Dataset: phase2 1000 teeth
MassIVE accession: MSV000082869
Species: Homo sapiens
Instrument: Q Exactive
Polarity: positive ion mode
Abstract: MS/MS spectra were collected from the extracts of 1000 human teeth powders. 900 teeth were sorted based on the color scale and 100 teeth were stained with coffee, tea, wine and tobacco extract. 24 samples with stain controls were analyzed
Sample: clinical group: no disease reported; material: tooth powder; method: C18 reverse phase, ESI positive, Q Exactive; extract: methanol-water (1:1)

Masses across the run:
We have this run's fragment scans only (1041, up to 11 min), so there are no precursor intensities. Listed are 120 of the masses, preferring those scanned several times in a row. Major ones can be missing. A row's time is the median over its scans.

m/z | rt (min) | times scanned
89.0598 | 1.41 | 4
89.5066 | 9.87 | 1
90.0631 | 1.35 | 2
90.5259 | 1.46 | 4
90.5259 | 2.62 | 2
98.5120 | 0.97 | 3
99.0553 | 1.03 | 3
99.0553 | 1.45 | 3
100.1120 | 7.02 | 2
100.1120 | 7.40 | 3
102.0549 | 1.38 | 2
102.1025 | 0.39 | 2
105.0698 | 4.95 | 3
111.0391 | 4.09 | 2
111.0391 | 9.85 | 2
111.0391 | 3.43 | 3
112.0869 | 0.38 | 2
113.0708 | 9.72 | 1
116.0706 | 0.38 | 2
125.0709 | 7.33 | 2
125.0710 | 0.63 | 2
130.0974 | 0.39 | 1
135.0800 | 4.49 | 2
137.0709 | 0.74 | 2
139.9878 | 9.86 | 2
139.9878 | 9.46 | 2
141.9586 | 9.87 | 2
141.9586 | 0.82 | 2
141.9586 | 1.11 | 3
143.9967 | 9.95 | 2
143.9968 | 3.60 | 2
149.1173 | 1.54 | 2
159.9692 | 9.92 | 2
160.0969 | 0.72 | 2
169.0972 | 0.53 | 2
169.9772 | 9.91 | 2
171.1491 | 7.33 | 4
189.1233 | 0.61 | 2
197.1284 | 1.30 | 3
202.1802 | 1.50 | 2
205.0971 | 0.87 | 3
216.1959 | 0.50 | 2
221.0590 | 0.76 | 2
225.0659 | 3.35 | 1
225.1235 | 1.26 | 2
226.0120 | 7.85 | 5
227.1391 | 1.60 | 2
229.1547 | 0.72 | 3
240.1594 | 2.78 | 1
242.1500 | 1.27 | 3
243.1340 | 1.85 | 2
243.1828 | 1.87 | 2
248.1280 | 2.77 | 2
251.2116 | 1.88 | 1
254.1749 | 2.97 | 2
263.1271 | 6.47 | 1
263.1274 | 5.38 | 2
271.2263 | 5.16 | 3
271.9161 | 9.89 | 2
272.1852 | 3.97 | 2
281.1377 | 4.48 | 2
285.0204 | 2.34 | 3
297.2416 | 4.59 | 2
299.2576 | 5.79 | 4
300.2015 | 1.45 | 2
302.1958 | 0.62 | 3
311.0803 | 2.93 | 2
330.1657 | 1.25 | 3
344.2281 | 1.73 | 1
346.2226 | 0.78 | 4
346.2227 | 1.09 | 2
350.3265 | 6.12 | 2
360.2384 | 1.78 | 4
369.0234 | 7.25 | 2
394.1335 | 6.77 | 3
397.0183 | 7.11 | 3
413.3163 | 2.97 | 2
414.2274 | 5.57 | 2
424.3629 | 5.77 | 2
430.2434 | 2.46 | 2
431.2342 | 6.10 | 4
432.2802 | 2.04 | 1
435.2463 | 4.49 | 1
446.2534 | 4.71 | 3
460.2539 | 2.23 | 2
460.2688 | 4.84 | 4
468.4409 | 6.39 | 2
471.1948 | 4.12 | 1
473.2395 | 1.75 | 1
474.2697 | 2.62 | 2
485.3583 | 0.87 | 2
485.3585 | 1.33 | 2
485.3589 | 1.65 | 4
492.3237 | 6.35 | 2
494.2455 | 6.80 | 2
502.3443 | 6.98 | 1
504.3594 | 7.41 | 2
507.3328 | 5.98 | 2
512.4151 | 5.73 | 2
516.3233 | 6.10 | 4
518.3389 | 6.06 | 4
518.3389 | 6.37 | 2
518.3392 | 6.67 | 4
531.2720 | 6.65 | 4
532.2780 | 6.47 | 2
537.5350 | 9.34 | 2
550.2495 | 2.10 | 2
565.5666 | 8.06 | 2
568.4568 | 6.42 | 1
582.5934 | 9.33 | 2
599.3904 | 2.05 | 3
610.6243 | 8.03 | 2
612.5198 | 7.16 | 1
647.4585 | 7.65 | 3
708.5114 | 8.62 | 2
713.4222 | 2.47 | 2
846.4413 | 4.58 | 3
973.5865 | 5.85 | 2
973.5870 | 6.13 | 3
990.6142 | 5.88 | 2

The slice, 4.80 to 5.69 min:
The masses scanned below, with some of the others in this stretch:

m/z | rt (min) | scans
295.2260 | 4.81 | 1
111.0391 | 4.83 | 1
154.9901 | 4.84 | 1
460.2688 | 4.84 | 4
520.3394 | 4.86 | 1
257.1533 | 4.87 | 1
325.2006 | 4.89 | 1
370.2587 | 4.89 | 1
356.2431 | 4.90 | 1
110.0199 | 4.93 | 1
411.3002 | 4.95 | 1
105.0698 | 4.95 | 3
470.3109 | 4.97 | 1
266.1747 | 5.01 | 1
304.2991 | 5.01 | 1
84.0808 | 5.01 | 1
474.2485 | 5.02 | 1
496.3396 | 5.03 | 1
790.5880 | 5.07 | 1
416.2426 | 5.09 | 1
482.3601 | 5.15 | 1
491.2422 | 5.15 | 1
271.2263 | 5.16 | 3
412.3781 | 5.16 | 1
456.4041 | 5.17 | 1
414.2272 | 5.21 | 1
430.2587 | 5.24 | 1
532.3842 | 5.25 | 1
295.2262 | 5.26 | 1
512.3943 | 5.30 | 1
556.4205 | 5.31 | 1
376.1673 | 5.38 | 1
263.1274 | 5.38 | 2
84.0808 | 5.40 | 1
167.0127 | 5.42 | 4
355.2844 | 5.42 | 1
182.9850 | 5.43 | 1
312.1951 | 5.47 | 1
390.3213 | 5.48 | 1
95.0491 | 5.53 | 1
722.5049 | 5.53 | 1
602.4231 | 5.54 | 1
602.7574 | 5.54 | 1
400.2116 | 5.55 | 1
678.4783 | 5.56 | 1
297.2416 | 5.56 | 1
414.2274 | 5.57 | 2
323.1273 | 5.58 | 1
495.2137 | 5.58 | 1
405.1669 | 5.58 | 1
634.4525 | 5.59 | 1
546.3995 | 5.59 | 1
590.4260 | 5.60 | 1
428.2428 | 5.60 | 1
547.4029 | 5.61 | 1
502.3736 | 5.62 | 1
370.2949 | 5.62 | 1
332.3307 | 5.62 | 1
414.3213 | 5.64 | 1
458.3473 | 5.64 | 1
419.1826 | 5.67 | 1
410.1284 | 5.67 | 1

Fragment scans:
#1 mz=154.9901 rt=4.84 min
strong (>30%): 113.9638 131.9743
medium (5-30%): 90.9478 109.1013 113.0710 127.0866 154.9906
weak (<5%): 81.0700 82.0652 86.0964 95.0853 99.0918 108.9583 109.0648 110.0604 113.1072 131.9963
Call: Reads as inorganic or metal-containing ion.

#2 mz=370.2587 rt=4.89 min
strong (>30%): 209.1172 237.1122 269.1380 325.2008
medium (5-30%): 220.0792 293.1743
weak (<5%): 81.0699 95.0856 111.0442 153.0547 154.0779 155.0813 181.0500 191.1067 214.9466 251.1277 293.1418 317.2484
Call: Composition C20H36NO5+; not identified further. This scan alone may not settle the call.
Peak assignments:
325.2008 = C18H29O5+ (loss of C2H7N)
293.1743 = C17H25O4+
269.1380 = C14H21O5+
209.1172 = C12H17O3+
181.0500 = C9H9O4+
Structure candidates for C20H32O5 [M+NH4]+, most likely first:
PGI2, CCCCCC(O)C=CC1C(O)CC2OC(=CCCCC(=O)O)CC21: 0.14
Prostaglandin E2, CCCCCC(O)C=CC1C(O)CC(=O)C1CC=CCCCC(=O)O: 0.09
CC(C)(C)OC(=O)OC12CC3CC(C1)CC(C(=O)OC(C)(C)C)(C3)C2: 0.03
not listed: 0.74

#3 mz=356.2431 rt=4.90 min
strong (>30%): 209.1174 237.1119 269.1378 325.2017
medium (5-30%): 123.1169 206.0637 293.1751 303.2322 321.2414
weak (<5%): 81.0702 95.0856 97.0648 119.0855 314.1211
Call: Ion C19H34NO5+, likely [M+NH4]+ of C19H30O5; structure open. This scan alone may not settle the call.
Peak assignments:
325.2017 = C18H29O5+ (loss of CH5N)
293.1751 = C17H25O4+
269.1378 = C14H21O5+ (loss of C5H13N)
209.1174 = C12H17O3+
123.1169 = C9H15+
95.0856 = C7H11+
81.0702 = C6H9+

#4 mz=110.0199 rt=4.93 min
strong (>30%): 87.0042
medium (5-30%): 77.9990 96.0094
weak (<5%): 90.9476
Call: Reads as inorganic or metal-containing ion.

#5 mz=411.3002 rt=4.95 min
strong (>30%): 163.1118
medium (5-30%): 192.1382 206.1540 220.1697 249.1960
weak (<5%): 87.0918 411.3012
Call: [M+H]+ of C26H38N2O2; a weak lead is Cc1cc(CN2CCCN(Cc3cc(C)cc(C(C)C)c3O)C2)c(O)c(C(C)C)c1 or something close to it.
Peak assignments:
411.3012 = C26H39N2O2+ precursor
249.1960 = C15H25N2O+
220.1697 = C14H22NO+
206.1540 = C13H20NO+
192.1382 = C12H18NO+
163.1118 = C11H15O+
Structure candidates for C26H38N2O2 [M+H]+, most likely first:
Cc1cc(CN2CCCN(Cc3cc(C)cc(C(C)C)c3O)C2)c(O)c(C(C)C)c1: 0.34
CC(C)(C)c1ccc(O)c(CN2CCCN(Cc3cc(C(C)(C)C)ccc3O)C2)c1: 0.17
Cc1c(C)c(CN2CCCN(Cc3c(C)c(C)c(O)c(C)c3C)C2)c(C)c(C)c1O: 0.07
Cc1cc(CN2CCCN(Cc3cc(C)c(O)c(C(C)C)c3)C2)cc(C(C)C)c1O: 0.05
not listed: 0.37

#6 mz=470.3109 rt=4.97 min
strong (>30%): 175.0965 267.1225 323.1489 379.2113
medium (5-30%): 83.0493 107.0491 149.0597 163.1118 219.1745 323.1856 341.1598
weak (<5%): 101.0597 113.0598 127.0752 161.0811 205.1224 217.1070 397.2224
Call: Ion C25H44NO7+, likely [M+NH4]+ of C25H40O7; structure open.
Peak assignments:
341.1598 = C17H25O7+
323.1856 = C18H27O5+
267.1225 = C14H19O5+
219.1745 = C15H23O+
175.0965 = C8H15O4+
163.1118 = C11H15O+
149.0597 = C9H9O2+
107.0491 = C7H7O+
101.0597 = C5H9O2+
83.0493 = C5H7O+
Structure candidates for C25H40O7 [M+NH4]+, most likely first:
CCC(=O)OCC(CO)(CO)COC(=O)CCc1cc(C(C)(C)C)c(O)c(C(C)(C)C)c1 (in silico): 0.20
not listed: 0.80

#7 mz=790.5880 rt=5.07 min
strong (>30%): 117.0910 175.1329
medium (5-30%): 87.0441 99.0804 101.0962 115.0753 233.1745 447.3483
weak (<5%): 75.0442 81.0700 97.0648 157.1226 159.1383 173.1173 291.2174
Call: Likely CC(O)COC(C)COC(C)COC(C)COC(C)COC(C)COC(C)COC(C)COC(C)COC(C)COC(C)COC(C)COC(C)CO (C39H80O14, [M+NH4]+).
Peak assignments:
233.1745 = C12H25O4+
175.1329 = C9H19O3+
157.1226 = C9H17O2+
117.0910 = C6H13O2+
115.0753 = C6H11O2+
101.0962 = C6H13O+
99.0804 = C6H11O+
97.0648 = C6H9O+
87.0441 = C4H7O2+
Structure candidates for C39H80O14 [M+NH4]+, most likely first:
CC(O)COC(C)COC(C)COC(C)COC(C)COC(C)COC(C)COC(C)COC(C)COC(C)COC(C)COC(C)COC(C)CO: 0.76
not listed: 0.24

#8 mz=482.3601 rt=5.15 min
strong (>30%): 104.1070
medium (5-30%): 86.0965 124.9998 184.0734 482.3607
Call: Likely the lipid LPC O-16:0 (C24H52NO6P, [M+H]+).
Peak assignments:
482.3607 = C24H53NO6P+ precursor
184.0734 = C5H15NO4P+
124.9998 = C2H6O4P+
104.1070 = C5H14NO+
86.0965 = C5H12N+

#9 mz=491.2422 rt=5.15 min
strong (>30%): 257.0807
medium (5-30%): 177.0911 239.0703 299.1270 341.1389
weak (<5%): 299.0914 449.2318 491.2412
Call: Ion C30H35O6+, likely [M+H]+ of C30H34O6; structure open.
Peak assignments:
491.2412 = C30H35O6+ precursor
341.1389 = C20H21O5+
299.1270 = C18H19O4+
257.0807 = C15H13O4+
239.0703 = C15H11O3+
177.0911 = C11H13O2+

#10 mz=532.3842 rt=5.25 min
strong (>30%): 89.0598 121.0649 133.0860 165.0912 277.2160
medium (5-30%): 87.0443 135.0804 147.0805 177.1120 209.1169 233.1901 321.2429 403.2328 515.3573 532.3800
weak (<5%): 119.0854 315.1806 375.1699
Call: Likely CC(C)(C)CC(C)(C)c1ccc(OCCOCCOCCOCCOCCOCCOCCO)cc1 (C28H50O8, [M+NH4]+).
Peak assignments:
532.3800 = C28H54NO8+ precursor
515.3573 = C28H51O8+ (loss of NH3)
403.2328 = C20H35O8+
315.1806 = C16H27O6+
277.2160 = C18H29O2+
233.1901 = C16H25O+
209.1169 = C12H17O3+
165.0912 = C10H13O2+
147.0805 = C10H11O+
135.0804 = C9H11O+
121.0649 = C8H9O+
119.0854 = C9H11+
87.0443 = C4H7O2+
Structure candidates for C28H50O8 [M+NH4]+, most likely first:
CC(C)(C)CC(C)(C)c1ccc(OCCOCCOCCOCCOCCOCCOCCO)cc1: 0.78
not listed: 0.22

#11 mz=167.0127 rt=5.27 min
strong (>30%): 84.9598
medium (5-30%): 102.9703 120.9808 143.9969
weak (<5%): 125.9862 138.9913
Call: Reads as inorganic or metal-containing ion.

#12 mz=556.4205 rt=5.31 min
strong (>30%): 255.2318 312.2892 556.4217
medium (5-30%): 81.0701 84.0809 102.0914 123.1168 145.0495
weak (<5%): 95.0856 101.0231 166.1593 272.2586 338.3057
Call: Ion C31H58NO7+, likely [M+H]+ of C31H57NO7; structure open.
Peak assignments:
556.4217 = C31H58NO7+ precursor
312.2892 = C19H38NO2+
255.2318 = C16H31O2+
145.0495 = C6H9O4+
123.1168 = C9H15+
102.0914 = C5H12NO+
84.0809 = C5H10N+
81.0701 = C6H9+
Structure candidates for C31H57NO7 [M+H]+, most likely first:
CCCCCCCCCCCCCC(=O)OCCN1C(C)(C)CC(OC(=O)CCC(=O)OCCO)CC1(C)C (in silico): 0.18
not listed: 0.82

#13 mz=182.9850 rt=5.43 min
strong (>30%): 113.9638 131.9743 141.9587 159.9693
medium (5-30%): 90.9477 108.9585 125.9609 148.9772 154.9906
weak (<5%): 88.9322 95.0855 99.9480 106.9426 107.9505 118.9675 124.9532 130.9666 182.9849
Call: Probably not a sample metabolite as such: iron adduct ion, FeC5H7N2O2+.

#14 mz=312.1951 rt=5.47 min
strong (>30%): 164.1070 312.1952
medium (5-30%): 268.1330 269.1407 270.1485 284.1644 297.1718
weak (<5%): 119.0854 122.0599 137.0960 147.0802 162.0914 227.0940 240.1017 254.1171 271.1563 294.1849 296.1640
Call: [M+H]+ of C20H25NO2; a weak lead is CC1=CC(=O)C(C(C)C)=CC1=Nc1cc(C(C)C)c(O)cc1C or something close to it.
Peak assignments:
312.1952 = C20H26NO2+ precursor
297.1718 = C19H23NO2+•
296.1640 = C19H22NO2+ (loss of CH4)
284.1644 = C18H22NO2+ (loss of C2H4)
270.1485 = C17H20NO2+ (loss of C3H6)
269.1407 = C17H19NO2+•
268.1330 = C17H18NO2+ (loss of C3H8)
240.1017 = C15H14NO2+ (loss of C5H12)
164.1070 = C10H14NO+
162.0914 = C10H12NO+
147.0802 = C10H11O+
137.0960 = C9H13O+
Structure candidates for C20H25NO2 [M+H]+, most likely first:
CC1=CC(=O)C(C(C)C)=CC1=Nc1cc(C(C)C)c(O)cc1C: 0.41
not listed: 0.59

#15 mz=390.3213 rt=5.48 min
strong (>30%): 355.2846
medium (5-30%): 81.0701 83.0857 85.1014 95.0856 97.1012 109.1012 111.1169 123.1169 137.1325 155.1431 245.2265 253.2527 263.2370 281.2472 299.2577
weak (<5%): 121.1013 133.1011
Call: Likely the lipid MG 18:1;O (C21H40O5, [M+NH4]+).
Peak assignments:
355.2846 = C21H39O4+ (loss of H2O + NH3)
299.2577 = C18H35O3+ (loss of C3H9NO2)
281.2472 = C18H33O2+
263.2370 = C18H31O+
253.2527 = C17H33O+
245.2265 = C18H29+
155.1431 = C10H19O+
137.1325 = C10H17+
123.1169 = C9H15+
111.1169 = C8H15+
109.1012 = C8H13+
97.1012 = C7H13+
95.0856 = C7H11+
85.1014 = C6H13+
83.0857 = C6H11+
81.0701 = C6H9+

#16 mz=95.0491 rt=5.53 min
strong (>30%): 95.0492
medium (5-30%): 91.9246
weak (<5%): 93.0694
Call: Composition C6H7O+; not identified further. May be an in-source fragment.

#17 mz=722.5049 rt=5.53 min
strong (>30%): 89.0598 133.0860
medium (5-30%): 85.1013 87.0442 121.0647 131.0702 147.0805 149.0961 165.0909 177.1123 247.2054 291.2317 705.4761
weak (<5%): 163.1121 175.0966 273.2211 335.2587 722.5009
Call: [M+NH4]+ of C37H68O12; a weak lead is CCCCCCCCCc1ccc(OCCOCCOCCOCCOCCOCCOCCOCCOCCOCCOCCO)cc1 or something close to it.
Peak assignments:
722.5009 = C37H72NO12+ precursor
705.4761 = C37H69O12+ (loss of NH3)
335.2587 = C21H35O3+
291.2317 = C19H31O2+
273.2211 = C19H29O+
247.2054 = C17H27O+
177.1123 = C8H17O4+
175.0966 = C8H15O4+
165.0909 = C10H13O2+
163.1121 = C11H15O+
149.0961 = C10H13O+
147.0805 = C10H11O+
133.0860 = C6H13O3+
131.0702 = C6H11O3+
121.0647 = C8H9O+
89.0598 = C4H9O2+
87.0442 = C4H7O2+
85.1013 = C6H13+
Structure candidates for C37H68O12 [M+NH4]+, most likely first:
CCCCCCCCCc1ccc(OCCOCCOCCOCCOCCOCCOCCOCCOCCOCCOCCO)cc1: 0.37
CCCCCCC(C)(C)c1ccc(OCCOCCOCCOCCOCCOCCOCCOCCOCCOCCOCCO)cc1: 0.11
CCC(C)CCC(CC)c1ccc(OCCOCCOCCOCCOCCOCCOCCOCCOCCOCCOCCO)cc1: 0.06
not listed: 0.46

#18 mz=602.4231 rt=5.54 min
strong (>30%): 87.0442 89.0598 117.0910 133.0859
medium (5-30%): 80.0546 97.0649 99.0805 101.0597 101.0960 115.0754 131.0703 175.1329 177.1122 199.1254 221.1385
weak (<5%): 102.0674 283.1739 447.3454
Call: Best ion formula, uncertain: C32H60NO9+. Another ion of the same compound would help confirm this.
Peak assignments:
283.1739 = C12H27O7+
175.1329 = C9H19O3+
131.0703 = C6H11O3+
117.0910 = C6H13O2+
115.0754 = C6H11O2+
101.0960 = C6H13O+
101.0597 = C5H9O2+
99.0805 = C6H11O+
97.0649 = C6H9O+
87.0442 = C4H7O2+

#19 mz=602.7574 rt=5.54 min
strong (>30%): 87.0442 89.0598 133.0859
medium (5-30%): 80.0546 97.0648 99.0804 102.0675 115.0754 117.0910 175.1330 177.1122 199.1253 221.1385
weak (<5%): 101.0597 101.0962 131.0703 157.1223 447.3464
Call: By mass alone: 133.0859 C6H13O3+, 117.0910 C6H13O2+, 115.0754 C6H11O2+, 99.0804 C6H11O+, 97.0648 C6H9O+, 89.0598 C4H9O2+, 87.0442 C4H7O2+.

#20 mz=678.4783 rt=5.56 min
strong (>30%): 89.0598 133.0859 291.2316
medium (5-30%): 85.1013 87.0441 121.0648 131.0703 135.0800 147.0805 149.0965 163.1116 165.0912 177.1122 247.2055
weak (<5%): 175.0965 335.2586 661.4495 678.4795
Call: [M+NH4]+ of C35H64O11; a weak lead is CCCCCCCCCc1ccc(OCCOCCOCCOCCOCCOCCOCCOCCOCCOCCO)cc1 or something close to it. Likely class: Phenol ethers.
Peak assignments:
678.4795 = C35H68NO11+ precursor
661.4495 = C35H65O11+ (loss of NH3)
335.2586 = C21H35O3+
291.2316 = C19H31O2+
247.2055 = C17H27O+
177.1122 = C8H17O4+
175.0965 = C8H15O4+
165.0912 = C10H13O2+
163.1116 = C11H15O+
149.0965 = C10H13O+
147.0805 = C10H11O+
135.0800 = C9H11O+
133.0859 = C6H13O3+
131.0703 = C6H11O3+
121.0648 = C8H9O+
89.0598 = C4H9O2+
87.0441 = C4H7O2+
85.1013 = C6H13+
Structure candidates for C35H64O11 [M+NH4]+, most likely first:
CCCCCCCCCc1ccc(OCCOCCOCCOCCOCCOCCOCCOCCOCCOCCO)cc1: 0.18
CCCCCCC(C)(C)c1ccc(OCCOCCOCCOCCOCCOCCOCCOCCOCCOCCO)cc1: 0.14
CC(C)CC(C)CC(C)c1ccc(OCCOCCOCCOCCOCCOCCOCCOCCOCCOCCO)cc1: 0.06
not listed: 0.62

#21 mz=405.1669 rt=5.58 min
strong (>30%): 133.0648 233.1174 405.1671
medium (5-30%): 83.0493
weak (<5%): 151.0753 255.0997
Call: Best ion formula, uncertain: C23H26NaO5+. This scan alone may not settle the call.
Peak assignments:
405.1671 = C23H26NaO5+ precursor
233.1174 = C14H17O3+
133.0648 = C9H9O+
83.0493 = C5H7O+
Structure candidates for C23H26O5 [M+Na]+, most likely first:
COc1ccc(C2CC(=O)c3c(OC)cc(OC)c(CC=C(C)C)c3O2)cc1: 0.13
not listed: 0.87

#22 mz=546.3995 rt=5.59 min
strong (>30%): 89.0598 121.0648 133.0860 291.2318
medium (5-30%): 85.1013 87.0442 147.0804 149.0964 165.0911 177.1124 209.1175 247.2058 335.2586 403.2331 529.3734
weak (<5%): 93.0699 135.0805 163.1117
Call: [M+NH4]+ of C29H52O8; a weak lead is CCCCCCCCCc1ccc(OCCOCCOCCOCCOCCOCCOCCO)cc1 or something close to it.
Peak assignments:
529.3734 = C29H53O8+ (loss of NH3)
403.2331 = C20H35O8+
291.2318 = C19H31O2+
247.2058 = C17H27O+
209.1175 = C12H17O3+
165.0911 = C10H13O2+
163.1117 = C11H15O+
149.0964 = C10H13O+
147.0804 = C10H11O+
135.0805 = C9H11O+
121.0648 = C8H9O+
93.0699 = C7H9+
87.0442 = C4H7O2+
85.1013 = C6H13+
Structure candidates for C29H52O8 [M+NH4]+, most likely first:
CCCCCCCCCc1ccc(OCCOCCOCCOCCOCCOCCOCCO)cc1: 0.22
CCCCCCC(C)(C)c1ccc(OCCOCCOCCOCCOCCOCCOCCO)cc1: 0.18
not listed: 0.60

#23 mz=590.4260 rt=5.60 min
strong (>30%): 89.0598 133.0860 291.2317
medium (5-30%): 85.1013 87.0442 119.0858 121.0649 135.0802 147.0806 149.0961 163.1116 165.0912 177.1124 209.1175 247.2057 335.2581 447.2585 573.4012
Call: [M+NH4]+ of C31H56O9; a weak lead is CCCCCCCCCc1ccc(OCCOCCOCCOCCOCCOCCOCCOCCO)cc1 or something close to it. Likely class: Phenol ethers.
Peak assignments:
573.4012 = C31H57O9+ (loss of NH3)
447.2585 = C22H39O9+
291.2317 = C19H31O2+
247.2057 = C17H27O+
209.1175 = C12H17O3+
165.0912 = C10H13O2+
163.1116 = C11H15O+
149.0961 = C10H13O+
147.0806 = C10H11O+
135.0802 = C9H11O+
121.0649 = C8H9O+
119.0858 = C9H11+
87.0442 = C4H7O2+
85.1013 = C6H13+
Structure candidates for C31H56O9 [M+NH4]+, most likely first:
CCCCCCCCCc1ccc(OCCOCCOCCOCCOCCOCCOCCOCCO)cc1: 0.30
CCCCCCC(C)(C)c1ccc(OCCOCCOCCOCCOCCOCCOCCOCCO)cc1: 0.20
not listed: 0.50

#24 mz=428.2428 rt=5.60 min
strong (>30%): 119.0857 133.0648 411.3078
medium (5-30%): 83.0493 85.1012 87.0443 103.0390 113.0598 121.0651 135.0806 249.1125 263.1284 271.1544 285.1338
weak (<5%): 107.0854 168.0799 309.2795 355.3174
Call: Ion C25H34NO5+, likely [M+NH4]+ of C25H30O5; structure open.
Peak assignments:
271.1544 = C14H23O5+
263.1284 = C15H19O4+
249.1125 = C14H17O4+
168.0799 = C12H10N+
135.0806 = C9H11O+
133.0648 = C9H9O+
121.0651 = C8H9O+
119.0857 = C9H11+
113.0598 = C6H9O2+
107.0854 = C8H11+
103.0390 = C4H7O3+
87.0443 = C4H7O2+
85.1012 = C6H13+
83.0493 = C5H7O+

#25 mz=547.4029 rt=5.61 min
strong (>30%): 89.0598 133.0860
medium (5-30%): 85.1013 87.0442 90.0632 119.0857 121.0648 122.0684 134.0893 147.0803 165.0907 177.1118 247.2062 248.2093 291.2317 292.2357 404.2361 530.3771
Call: [M+NH4]+ of C29H52O8; a weak lead is CCCCCCCCCc1ccc(OCCOCCOCCOCCOCCOCCOCCO)cc1 or something close to it. The selected precursor is its M+1 isotope peak.

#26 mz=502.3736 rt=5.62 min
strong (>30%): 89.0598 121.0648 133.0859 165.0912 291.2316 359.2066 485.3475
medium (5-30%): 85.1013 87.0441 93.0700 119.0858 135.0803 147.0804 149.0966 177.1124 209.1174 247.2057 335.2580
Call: Ion C27H52NO7+, likely [M+NH4]+ of C27H48O7; structure open.
Peak assignments:
485.3475 = C27H49O7+ (loss of NH3)
359.2066 = C18H31O7+
247.2057 = C17H27O+
209.1174 = C12H17O3+
165.0912 = C10H13O2+
149.0966 = C10H13O+
147.0804 = C10H11O+
135.0803 = C9H11O+
121.0648 = C8H9O+
119.0858 = C9H11+
93.0700 = C7H9+
87.0441 = C4H7O2+
85.1013 = C6H13+
Structure candidates for C27H48O7 [M+NH4]+, most likely first:
CCCCCCC(C)(C)c1ccc(OCCOCCOCCOCCOCCOCCO)cc1: 0.21
CCCCCCCCCc1ccc(OCCOCCOCCOCCOCCOCCO)cc1: 0.14
not listed: 0.65

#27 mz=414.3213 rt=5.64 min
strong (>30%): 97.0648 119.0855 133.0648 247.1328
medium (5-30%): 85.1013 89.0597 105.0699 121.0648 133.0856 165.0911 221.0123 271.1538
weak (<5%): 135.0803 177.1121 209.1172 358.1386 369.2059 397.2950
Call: Ion C23H44NO5+, likely [M+NH4]+ of C23H40O5; structure open. Likely class: Phenol ethers.
Peak assignments:
271.1538 = C14H23O5+
165.0911 = C10H13O2+
133.0648 = C9H9O+
121.0648 = C8H9O+
119.0855 = C9H11+
105.0699 = C8H9+
97.0648 = C6H9O+
85.1013 = C6H13+
Structure candidates for C23H40O5 [M+NH4]+, most likely first:
nonoxynol 4, CCCCCCCCCc1ccc(OCCOCCOCCOCCO)cc1: 0.28
CCCCCCC(C)(C)c1ccc(OCCOCCOCCOCCO)cc1: 0.24
not listed: 0.48

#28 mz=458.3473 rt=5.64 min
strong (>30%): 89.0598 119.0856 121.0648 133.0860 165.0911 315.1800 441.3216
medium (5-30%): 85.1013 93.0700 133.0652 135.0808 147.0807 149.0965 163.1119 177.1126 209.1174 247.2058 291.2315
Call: Ion C25H48NO6+, likely [M+NH4]+ of C25H44O6; structure open.
Peak assignments:
441.3216 = C25H45O6+ (loss of NH3)
315.1800 = C16H27O6+
247.2058 = C17H27O+
209.1174 = C12H17O3+
165.0911 = C10H13O2+
163.1119 = C11H15O+
149.0965 = C10H13O+
147.0807 = C10H11O+
135.0808 = C9H11O+
133.0652 = C9H9O+
121.0648 = C8H9O+
119.0856 = C9H11+
93.0700 = C7H9+
85.1013 = C6H13+
Structure candidates for C25H44O6 [M+NH4]+, most likely first:
CCCCCCC(C)(C)c1ccc(OCCOCCOCCOCCOCCO)cc1: 0.28
CCCCCCCCCc1ccc(OCCOCCOCCOCCOCCO)cc1: 0.14
not listed: 0.58

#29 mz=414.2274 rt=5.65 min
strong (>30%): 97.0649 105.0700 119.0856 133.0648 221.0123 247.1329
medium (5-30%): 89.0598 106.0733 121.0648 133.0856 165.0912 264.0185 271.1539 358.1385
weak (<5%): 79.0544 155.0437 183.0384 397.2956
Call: Ion C24H32NO5+, likely [M+NH4]+ of C24H28O5; structure open.
Peak assignments:
271.1539 = C14H23O5+
247.1329 = C15H19O3+
165.0912 = C10H13O2+
133.0648 = C9H9O+
121.0648 = C8H9O+
119.0856 = C9H11+
105.0700 = C8H9+
97.0649 = C6H9O+
79.0544 = C6H7+

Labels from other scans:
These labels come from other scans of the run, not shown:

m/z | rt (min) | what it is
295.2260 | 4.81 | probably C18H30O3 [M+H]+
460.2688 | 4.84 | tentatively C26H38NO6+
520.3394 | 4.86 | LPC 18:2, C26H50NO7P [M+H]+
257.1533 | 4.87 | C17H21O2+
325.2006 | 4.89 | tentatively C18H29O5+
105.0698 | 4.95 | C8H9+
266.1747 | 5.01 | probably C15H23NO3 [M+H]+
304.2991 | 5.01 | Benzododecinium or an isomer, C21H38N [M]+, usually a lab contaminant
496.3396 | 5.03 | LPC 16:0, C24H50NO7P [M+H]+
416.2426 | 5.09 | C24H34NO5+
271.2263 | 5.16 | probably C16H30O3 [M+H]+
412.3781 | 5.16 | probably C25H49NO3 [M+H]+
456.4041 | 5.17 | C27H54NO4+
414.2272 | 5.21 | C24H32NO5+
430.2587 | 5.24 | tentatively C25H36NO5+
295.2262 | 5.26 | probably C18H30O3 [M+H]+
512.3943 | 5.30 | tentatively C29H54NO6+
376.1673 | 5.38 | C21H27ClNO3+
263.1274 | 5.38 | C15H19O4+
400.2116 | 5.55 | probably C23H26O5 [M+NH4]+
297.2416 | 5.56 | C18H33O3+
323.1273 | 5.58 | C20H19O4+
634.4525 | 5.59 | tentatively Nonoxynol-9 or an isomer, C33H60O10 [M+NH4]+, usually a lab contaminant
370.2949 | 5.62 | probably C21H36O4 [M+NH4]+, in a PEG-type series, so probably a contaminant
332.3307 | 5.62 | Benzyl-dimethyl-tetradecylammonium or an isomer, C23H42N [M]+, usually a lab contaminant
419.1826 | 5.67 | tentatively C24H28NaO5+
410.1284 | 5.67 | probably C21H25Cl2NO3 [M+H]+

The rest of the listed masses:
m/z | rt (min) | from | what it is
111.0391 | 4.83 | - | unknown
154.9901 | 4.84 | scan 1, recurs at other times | probably an inorganic or metal-containing ion (perhaps background, or a peak's tail)
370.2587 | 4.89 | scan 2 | probably C20H36NO5+
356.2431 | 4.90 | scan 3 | probably C19H30O5 [M+NH4]+
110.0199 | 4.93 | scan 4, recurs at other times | probably an inorganic or metal-containing ion (perhaps background, or a peak's tail)
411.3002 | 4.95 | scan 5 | tentatively Cc1cc(CN2CCCN(Cc3cc(C)cc(C(C)C)c3O)C2)c(O)c(C(C)C)c1 or an isomer, C26H38N2O2 [M+H]+
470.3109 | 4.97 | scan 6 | probably C25H40O7 [M+NH4]+
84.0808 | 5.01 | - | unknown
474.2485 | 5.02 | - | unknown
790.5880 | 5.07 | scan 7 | likely CC(O)COC(C)COC(C)COC(C)COC(C)COC(C)COC(C)COC(C)COC(C)COC(C)COC(C)COC(C)COC(C)CO, C39H80O14 [M+NH4]+, usually a lab contaminant
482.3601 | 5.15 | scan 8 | likely LPC O-16:0, C24H52NO6P [M+H]+
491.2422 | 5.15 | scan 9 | probably C30H34O6 [M+H]+
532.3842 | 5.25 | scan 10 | likely CC(C)(C)CC(C)(C)c1ccc(OCCOCCOCCOCCOCCOCCOCCO)cc1, C28H50O8 [M+NH4]+, usually a lab contaminant
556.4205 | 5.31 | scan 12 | probably C31H57NO7 [M+H]+
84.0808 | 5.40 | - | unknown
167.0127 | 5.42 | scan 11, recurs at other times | probably an inorganic or metal-containing ion (perhaps background, or a peak's tail)
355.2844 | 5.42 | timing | probably [M+H-H2O]+ of the molecule that gives 390.3213 (likely MG 18:1;O)
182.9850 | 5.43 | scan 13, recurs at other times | probably an iron adduct ion (perhaps background, or a peak's tail)
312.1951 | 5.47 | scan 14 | tentatively CC1=CC(=O)C(C(C)C)=CC1=Nc1cc(C(C)C)c(O)cc1C or an isomer, C20H25NO2 [M+H]+
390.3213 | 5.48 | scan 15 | likely MG 18:1;O, C21H40O5 [M+NH4]+
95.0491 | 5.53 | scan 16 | probably C6H7O+
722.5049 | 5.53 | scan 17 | tentatively CCCCCCCCCc1ccc(OCCOCCOCCOCCOCCOCCOCCOCCOCCOCCOCCO)cc1 or an isomer, C37H68O12 [M+NH4]+, usually a lab contaminant
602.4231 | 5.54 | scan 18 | tentatively C32H60NO9+
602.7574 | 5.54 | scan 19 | unknown
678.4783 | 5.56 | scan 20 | tentatively CCCCCCCCCc1ccc(OCCOCCOCCOCCOCCOCCOCCOCCOCCOCCO)cc1 or an isomer, C35H64O11 [M+NH4]+, usually a lab contaminant
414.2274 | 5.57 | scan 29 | probably C24H28O5 [M+NH4]+
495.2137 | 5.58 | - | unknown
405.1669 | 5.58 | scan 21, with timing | probably [M+Na]+ of the molecule that gives 400.2116 (C23H26O5)
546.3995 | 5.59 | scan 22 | tentatively CCCCCCCCCc1ccc(OCCOCCOCCOCCOCCOCCOCCO)cc1 or an isomer, C29H52O8 [M+NH4]+, usually a lab contaminant
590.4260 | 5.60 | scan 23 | tentatively CCCCCCCCCc1ccc(OCCOCCOCCOCCOCCOCCOCCOCCO)cc1 or an isomer, C31H56O9 [M+NH4]+, usually a lab contaminant
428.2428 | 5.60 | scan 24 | probably C25H30O5 [M+NH4]+
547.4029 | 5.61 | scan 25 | perhaps an isotope peak of C29H56NO8+
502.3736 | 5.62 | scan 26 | probably C27H48O7 [M+NH4]+, in a PEG-type series, so probably a contaminant
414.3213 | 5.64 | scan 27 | probably C23H40O5 [M+NH4]+, in a PEG-type series, so probably a contaminant
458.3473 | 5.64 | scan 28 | probably C25H44O6 [M+NH4]+, in a PEG-type series, so probably a contaminant

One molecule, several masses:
- At 5.48 min, 2 masses probably come from one molecule, likely MG 18:1;O (C21H40O5): 390.3213 [M+NH4]+ and 355.2844 [M+H-H2O]+.
- At 5.55 min, 2 masses probably come from one molecule, C23H26O5: 400.2116 [M+NH4]+ and 405.1669 [M+Na]+.